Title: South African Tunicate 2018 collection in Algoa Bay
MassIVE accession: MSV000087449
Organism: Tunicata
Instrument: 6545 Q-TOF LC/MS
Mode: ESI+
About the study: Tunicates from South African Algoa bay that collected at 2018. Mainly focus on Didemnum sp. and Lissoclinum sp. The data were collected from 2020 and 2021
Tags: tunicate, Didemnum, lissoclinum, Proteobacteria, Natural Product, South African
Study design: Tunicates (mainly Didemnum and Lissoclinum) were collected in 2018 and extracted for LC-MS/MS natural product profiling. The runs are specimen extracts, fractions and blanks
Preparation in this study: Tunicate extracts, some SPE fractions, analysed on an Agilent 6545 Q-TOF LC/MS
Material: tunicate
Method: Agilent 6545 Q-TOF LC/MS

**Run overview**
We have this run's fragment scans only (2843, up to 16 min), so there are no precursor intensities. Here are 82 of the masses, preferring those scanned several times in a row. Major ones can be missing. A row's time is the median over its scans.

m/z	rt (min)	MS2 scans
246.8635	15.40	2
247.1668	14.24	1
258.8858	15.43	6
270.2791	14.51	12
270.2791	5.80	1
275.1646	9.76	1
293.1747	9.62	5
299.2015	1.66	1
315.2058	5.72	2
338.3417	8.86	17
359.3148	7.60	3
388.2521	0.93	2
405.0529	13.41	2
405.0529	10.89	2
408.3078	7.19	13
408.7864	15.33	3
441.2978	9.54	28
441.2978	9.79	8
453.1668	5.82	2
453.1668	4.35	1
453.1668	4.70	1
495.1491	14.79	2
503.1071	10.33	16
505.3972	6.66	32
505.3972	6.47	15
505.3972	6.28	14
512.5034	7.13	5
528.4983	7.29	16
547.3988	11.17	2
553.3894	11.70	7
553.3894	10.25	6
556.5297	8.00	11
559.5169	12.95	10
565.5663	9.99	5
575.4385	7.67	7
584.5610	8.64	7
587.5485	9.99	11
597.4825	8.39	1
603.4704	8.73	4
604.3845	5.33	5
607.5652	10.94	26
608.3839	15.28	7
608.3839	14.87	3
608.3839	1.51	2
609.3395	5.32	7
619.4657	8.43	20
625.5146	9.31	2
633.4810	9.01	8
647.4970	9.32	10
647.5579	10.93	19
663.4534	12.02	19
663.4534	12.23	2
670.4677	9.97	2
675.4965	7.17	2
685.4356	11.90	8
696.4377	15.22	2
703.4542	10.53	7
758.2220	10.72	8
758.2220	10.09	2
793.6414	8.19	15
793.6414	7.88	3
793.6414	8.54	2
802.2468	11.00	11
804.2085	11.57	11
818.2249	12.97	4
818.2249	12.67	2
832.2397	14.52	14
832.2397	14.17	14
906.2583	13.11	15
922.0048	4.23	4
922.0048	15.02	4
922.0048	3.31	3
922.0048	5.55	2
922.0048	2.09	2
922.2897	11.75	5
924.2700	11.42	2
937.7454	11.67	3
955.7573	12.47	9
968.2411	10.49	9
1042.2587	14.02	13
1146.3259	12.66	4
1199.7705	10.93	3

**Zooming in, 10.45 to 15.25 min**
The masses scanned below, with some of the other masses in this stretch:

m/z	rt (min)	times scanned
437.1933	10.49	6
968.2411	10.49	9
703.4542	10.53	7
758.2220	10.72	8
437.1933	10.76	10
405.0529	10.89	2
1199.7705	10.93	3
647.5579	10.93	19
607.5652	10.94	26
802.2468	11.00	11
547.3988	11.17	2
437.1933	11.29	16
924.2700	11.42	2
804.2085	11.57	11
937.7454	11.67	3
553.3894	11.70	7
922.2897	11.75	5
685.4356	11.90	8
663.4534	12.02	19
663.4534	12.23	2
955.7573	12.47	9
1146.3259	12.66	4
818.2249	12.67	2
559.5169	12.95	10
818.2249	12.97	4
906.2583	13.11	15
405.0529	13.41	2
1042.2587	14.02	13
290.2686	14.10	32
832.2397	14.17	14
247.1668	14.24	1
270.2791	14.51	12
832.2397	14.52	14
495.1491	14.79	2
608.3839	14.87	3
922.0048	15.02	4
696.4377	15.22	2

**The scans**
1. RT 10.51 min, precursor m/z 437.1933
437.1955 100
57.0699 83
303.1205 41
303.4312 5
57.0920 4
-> Ion formula probably C24H30NaO6+. A better scan would help confirm this. Confidence 0.83.
Fragment ions: 57.0699: C4H9+; 303.1205: C15H20NaO5+; 437.1955: C24H30NaO6+ (precursor)

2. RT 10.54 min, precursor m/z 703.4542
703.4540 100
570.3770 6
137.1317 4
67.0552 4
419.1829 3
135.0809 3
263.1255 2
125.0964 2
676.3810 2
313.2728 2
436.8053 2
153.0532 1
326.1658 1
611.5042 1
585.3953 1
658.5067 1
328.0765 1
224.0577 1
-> Ion C42H64NaO7+, likely [M+Na]+ of C42H64O7; structure open. A better scan would help confirm this. Confidence 0.78.
Possible structures for C42H64O7 [M+Na]+ (probability): CCCCCCCCCCCCCCCCCC(=O)OCC(O)C1OC(c2ccc(C)c(C)c2)OC2COC(c3ccc(C)c(C)c3)OC21: 35%; none of these: 65%
Fragment ions: 125.0964: C8H13O+; 135.0809: C9H11O+; 137.1317: C10H17+; 263.1255: C13H20NaO4+; 313.2728: C19H37O3+; 326.1658: C24H22O+•; 419.1829: C24H28NaO5+; 585.3953: C39H53O4+; 703.4540: C42H64NaO7+ (precursor)

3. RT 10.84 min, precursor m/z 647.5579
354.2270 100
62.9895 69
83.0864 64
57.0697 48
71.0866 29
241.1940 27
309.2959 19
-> Low-mass fragments fit 83.0864 C6H11+, 57.0697 C4H9+.

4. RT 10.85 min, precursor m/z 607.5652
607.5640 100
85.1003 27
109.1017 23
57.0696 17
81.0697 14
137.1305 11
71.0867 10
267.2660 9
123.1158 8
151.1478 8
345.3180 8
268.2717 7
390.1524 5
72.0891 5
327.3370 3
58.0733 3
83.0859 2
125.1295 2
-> Composition C39H75O4+; not identified further. A better scan would help confirm this. Confidence 0.94.
Fragment ions: 57.0696: C4H9+; 81.0697: C6H9+; 83.0859: C6H11+; 85.1003: C6H13+; 109.1017: C8H13+; 123.1158: C9H15+; 151.1478: C11H19+; 607.5640: C39H75O4+ (precursor)

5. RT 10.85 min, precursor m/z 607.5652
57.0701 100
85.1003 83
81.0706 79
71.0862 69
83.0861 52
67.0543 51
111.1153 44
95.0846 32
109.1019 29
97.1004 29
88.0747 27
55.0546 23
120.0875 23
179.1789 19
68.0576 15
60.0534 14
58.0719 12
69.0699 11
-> Ion C39H75O4+, likely [M+H-H2O]+ of C39H76O5; structure open. Confidence 0.86.
Fragment ions: 55.0546: C4H7+; 57.0701: C4H9+; 67.0543: C5H7+; 69.0699: C5H9+; 71.0862: C5H11+; 81.0706: C6H9+; 83.0861: C6H11+; 85.1003: C6H13+; 95.0846: C7H11+; 97.1004: C7H13+; 109.1019: C8H13+; 179.1789: C13H23+

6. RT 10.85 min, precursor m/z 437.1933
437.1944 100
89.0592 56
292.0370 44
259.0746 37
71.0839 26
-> Ion formula probably C24H30NaO6+. A better scan would help confirm this.

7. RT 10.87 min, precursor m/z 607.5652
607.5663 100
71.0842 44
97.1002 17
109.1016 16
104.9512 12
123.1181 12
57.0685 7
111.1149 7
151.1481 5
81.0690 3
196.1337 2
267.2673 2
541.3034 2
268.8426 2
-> Composition C39H75O4+; not identified further.

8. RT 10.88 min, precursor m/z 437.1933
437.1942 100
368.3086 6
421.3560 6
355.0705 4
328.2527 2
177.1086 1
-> Ion formula probably C24H30NaO6+. A better scan would help confirm this.

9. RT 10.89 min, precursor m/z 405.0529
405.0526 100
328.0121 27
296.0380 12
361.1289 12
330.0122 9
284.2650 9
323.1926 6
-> Ion formula probably C24H18ClS2+. A better scan would help confirm this. Confidence 0.74.

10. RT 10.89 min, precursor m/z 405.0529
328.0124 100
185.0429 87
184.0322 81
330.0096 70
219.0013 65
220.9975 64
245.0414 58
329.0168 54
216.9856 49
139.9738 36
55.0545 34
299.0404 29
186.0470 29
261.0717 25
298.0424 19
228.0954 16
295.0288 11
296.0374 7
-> Ion C24H18ClS2+, likely [M]+ of C24H18ClS2; structure open.

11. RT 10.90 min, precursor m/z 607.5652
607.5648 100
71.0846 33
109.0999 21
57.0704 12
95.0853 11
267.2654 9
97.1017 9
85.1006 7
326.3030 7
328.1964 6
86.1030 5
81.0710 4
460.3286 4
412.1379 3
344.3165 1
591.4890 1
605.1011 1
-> Composition C39H75O4+; not identified further. A better scan would help confirm this. Confidence 0.94.
Fragment ions: 57.0704: C4H9+; 71.0846: C5H11+; 85.1006: C6H13+; 95.0853: C7H11+; 97.1017: C7H13+; 607.5648: C39H75O4+ (precursor)

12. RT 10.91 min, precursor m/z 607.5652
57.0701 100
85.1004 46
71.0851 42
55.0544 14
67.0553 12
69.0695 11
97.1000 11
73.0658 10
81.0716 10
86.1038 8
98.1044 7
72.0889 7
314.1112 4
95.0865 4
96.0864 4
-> Composition C39H75O4+; not identified further. A better scan would help confirm this. Confidence 0.95.
Fragment ions: 55.0544: C4H7+; 57.0701: C4H9+; 69.0695: C5H9+; 71.0851: C5H11+; 85.1004: C6H13+

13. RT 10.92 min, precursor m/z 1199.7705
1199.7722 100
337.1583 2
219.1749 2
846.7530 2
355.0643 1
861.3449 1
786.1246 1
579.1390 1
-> Likely Antioxidant 1010, CC(C)(C)c1cc(CCC(=O)OCC(COC(=O)CCc2cc(C(C)(C)C)c(O)c(C(C)(C)C)c2)(COC(=O)CCc2cc(C(C)(C)C)c(O)c(C(C)(C)C)c2)COC(=O)CCc2cc(C(C)(C)C)c(O)c(C(C)(C)C)c2)cc(C(C)(C)C)c1O (C73H108O12, [M+Na]+). A better scan would help confirm this. Confidence 0.81.
Possible structures for C73H108O12 [M+Na]+ (probability): Antioxidant 1010, CC(C)(C)c1cc(CCC(=O)OCC(COC(=O)CCc2cc(C(C)(C)C)c(O)c(C(C)(C)C)c2)(COC(=O)CCc2cc(C(C)(C)C)c(O)c(C(C)(C)C)c2)COC(=O)CCc2cc(C(C)(C)C)c(O)c(C(C)(C)C)c2)cc(C(C)(C)C)c1O: 81%; none of these: 19%
Fragment ions: 219.1749: C15H23O+; 337.1583: C25H21O+; 1199.7722: C73H108NaO12+ (precursor)

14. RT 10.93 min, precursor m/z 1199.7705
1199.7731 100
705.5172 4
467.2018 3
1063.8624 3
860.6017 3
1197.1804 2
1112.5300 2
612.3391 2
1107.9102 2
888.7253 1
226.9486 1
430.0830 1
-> Ion formula probably C73H108NaO12+. A better scan would help confirm this.

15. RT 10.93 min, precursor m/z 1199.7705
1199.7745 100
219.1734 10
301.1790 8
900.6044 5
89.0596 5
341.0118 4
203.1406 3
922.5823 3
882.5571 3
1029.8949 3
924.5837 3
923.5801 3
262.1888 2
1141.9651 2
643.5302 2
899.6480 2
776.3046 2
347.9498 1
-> Likely Antioxidant 1010, CC(C)(C)c1cc(CCC(=O)OCC(COC(=O)CCc2cc(C(C)(C)C)c(O)c(C(C)(C)C)c2)(COC(=O)CCc2cc(C(C)(C)C)c(O)c(C(C)(C)C)c2)COC(=O)CCc2cc(C(C)(C)C)c(O)c(C(C)(C)C)c2)cc(C(C)(C)C)c1O (C73H108O12, [M+Na]+). Confidence 0.81. Likely class: Carboxylic acids and derivatives. A better scan would help confirm this.
Possible structures for C73H108O12 [M+Na]+ (probability): Antioxidant 1010, CC(C)(C)c1cc(CCC(=O)OCC(COC(=O)CCc2cc(C(C)(C)C)c(O)c(C(C)(C)C)c2)(COC(=O)CCc2cc(C(C)(C)C)c(O)c(C(C)(C)C)c2)COC(=O)CCc2cc(C(C)(C)C)c(O)c(C(C)(C)C)c2)cc(C(C)(C)C)c1O: 81%; none of these: 19%
Fragment ions: 203.1406: C12H20NaO+; 219.1734: C15H23O+; 301.1790: C19H25O3+; 882.5571: C53H79NaO9+•; 899.6480: C59H88NaO5+; 924.5837: C59H81NaO7+•; 1199.7745: C73H108NaO12+ (precursor)

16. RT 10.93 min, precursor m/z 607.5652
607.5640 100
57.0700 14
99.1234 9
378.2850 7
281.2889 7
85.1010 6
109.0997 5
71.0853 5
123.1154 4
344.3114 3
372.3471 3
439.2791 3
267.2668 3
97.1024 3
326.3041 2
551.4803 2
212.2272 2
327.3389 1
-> Ion formula probably C39H75O4+.

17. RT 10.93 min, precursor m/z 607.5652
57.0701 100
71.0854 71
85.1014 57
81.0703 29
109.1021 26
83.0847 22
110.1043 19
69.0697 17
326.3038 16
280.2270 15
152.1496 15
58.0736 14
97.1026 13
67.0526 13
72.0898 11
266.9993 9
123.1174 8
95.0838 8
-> Composition C39H75O4+; not identified further. A better scan would help confirm this. Confidence 0.95.
Fragment ions: 57.0701: C4H9+; 69.0697: C5H9+; 71.0854: C5H11+; 81.0703: C6H9+; 83.0847: C6H11+; 85.1014: C6H13+; 109.1021: C8H13+; 123.1174: C9H15+

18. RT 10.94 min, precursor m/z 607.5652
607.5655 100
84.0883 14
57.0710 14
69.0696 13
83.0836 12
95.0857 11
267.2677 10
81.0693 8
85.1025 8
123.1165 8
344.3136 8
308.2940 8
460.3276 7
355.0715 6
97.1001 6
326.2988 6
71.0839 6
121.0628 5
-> Composition C39H75O4+; not identified further.

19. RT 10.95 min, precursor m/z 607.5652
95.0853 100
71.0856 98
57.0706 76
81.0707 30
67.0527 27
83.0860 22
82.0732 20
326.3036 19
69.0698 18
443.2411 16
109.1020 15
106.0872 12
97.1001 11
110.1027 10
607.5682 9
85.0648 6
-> Ion C39H75O4+, likely [M+H-H2O]+ of C39H76O5; structure open. Confidence 0.85.
Fragment ions: 57.0706: C4H9+; 69.0698: C5H9+; 71.0856: C5H11+; 81.0707: C6H9+; 83.0860: C6H11+; 85.0648: C5H9O+; 95.0853: C7H11+; 109.1020: C8H13+; 607.5682: C39H75O4+ (precursor)

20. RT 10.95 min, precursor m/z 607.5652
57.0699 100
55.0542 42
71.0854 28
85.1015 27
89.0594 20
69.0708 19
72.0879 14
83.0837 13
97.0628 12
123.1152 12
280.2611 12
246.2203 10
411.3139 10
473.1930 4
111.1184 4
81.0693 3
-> Composition C39H75O4+; not identified further. A better scan would help confirm this. Confidence 0.95.
Fragment ions: 55.0542: C4H7+; 57.0699: C4H9+; 69.0708: C5H9+; 71.0854: C5H11+; 85.1015: C6H13+

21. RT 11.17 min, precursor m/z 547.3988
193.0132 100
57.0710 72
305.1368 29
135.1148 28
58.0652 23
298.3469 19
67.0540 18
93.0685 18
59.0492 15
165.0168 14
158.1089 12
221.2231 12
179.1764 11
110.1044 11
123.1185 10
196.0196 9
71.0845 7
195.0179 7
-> Ion C33H55O6+, likely [M+H]+ of C33H54O6; structure open.

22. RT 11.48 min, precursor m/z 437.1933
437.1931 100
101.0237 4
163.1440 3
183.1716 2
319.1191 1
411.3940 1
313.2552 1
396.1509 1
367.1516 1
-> Ion formula probably C24H30NaO6+. A better scan would help confirm this.

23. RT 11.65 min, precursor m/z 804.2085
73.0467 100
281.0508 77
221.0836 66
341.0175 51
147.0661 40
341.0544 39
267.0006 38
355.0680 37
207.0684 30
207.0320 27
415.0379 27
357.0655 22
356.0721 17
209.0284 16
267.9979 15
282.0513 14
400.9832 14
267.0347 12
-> No annotation.

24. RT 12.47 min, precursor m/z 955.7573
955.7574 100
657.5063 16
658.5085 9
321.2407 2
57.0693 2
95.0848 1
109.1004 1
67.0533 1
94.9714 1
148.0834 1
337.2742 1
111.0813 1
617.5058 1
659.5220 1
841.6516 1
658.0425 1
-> Ion C57H104NaO9+, likely [M+Na]+ of C57H104O9; structure open. Confidence 0.95.
Fragment ions: 57.0693: C4H9+; 67.0533: C5H7+; 95.0848: C7H11+; 109.1004: C8H13+; 337.2742: C21H37O3+; 955.7574: C57H104NaO9+ (precursor)

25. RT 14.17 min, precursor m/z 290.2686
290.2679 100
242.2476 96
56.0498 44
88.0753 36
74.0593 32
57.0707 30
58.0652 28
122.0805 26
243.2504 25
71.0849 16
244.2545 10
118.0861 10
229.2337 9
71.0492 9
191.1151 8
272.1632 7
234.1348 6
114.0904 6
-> Composition C16H36NO3+; not identified further. Confidence 0.99. Likely class: Organonitrogen compounds.
Fragment ions: 56.0498: C3H6N+; 57.0707: C4H9+; 58.0652: C3H8N+; 71.0492: C4H7O+; 71.0849: C5H11+; 74.0593: C3H8NO+; 88.0753: C4H10NO+; 114.0904: C6H12NO+; 118.0861: C5H12NO2+; 122.0805: C4H12NO3+; 242.2476: C15H32NO+ (loss of CH4O2); 290.2679: C16H36NO3+ (precursor)

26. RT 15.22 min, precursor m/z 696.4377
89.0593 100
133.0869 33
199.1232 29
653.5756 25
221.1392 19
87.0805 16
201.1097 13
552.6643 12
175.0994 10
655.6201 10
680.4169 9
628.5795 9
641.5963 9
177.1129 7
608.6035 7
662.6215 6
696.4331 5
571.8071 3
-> HO-PEG15-OH, OCCOCCOCCOCCOCCOCCOCCOCCOCCOCCOCCOCCOCCOCCOCCO; C30H62O16, [M+NH4]+. No standard was run. Confidence 1.00.
Possible structures for C30H62O16 [M+NH4]+ (probability): HO-PEG15-OH, OCCOCCOCCOCCOCCOCCOCCOCCOCCOCCOCCOCCOCCOCCOCCO: 100%; none of these: 0%
Fragment ions: 87.0805: C5H11O+; 89.0593: C4H9O2+; 175.0994: C11H13NO+•; 177.1129: C8H17O4+; 221.1392: C10H21O5+; 696.4331: C30H66NO16+ (precursor)

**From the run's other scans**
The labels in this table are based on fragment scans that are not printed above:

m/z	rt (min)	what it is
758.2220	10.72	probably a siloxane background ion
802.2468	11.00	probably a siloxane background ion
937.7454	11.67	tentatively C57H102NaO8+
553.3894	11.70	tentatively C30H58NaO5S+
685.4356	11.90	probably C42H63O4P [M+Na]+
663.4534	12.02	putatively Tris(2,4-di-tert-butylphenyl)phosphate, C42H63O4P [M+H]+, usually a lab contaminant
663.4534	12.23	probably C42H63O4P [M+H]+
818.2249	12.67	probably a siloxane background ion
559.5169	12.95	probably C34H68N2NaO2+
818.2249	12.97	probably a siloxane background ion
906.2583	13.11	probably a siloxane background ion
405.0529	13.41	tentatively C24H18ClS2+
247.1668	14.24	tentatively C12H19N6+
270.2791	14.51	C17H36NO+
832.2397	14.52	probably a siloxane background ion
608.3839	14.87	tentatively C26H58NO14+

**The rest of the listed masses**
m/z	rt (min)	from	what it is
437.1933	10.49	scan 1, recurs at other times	tentatively C24H30NaO6+ (perhaps background, or a peak's tail)
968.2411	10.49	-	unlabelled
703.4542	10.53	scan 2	probably C42H64O7 [M+Na]+
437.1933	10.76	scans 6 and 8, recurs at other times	tentatively C24H30NaO6+ (perhaps background, or a peak's tail)
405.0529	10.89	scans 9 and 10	probably C24H18ClS2 [M]+
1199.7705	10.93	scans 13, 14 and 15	likely Antioxidant 1010, C73H108O12 [M+Na]+, usually a lab contaminant
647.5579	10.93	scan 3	unlabelled
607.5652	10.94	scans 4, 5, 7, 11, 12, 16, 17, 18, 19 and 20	probably C39H76O5 [M+H-H2O]+
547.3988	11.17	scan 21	probably C33H54O6 [M+H]+
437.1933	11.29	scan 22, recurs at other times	tentatively C24H30NaO6+ (perhaps background, or a peak's tail)
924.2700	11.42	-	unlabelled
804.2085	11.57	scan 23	unlabelled
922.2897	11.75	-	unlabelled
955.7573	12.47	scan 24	probably C57H104O9 [M+Na]+
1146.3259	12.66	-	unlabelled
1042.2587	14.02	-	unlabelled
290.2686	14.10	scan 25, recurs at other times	C16H36NO3+ (perhaps background, or a peak's tail)
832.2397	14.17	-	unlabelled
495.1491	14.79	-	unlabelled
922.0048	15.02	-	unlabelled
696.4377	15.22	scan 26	HO-PEG15-OH, C30H62O16 [M+NH4]+, usually a lab contaminant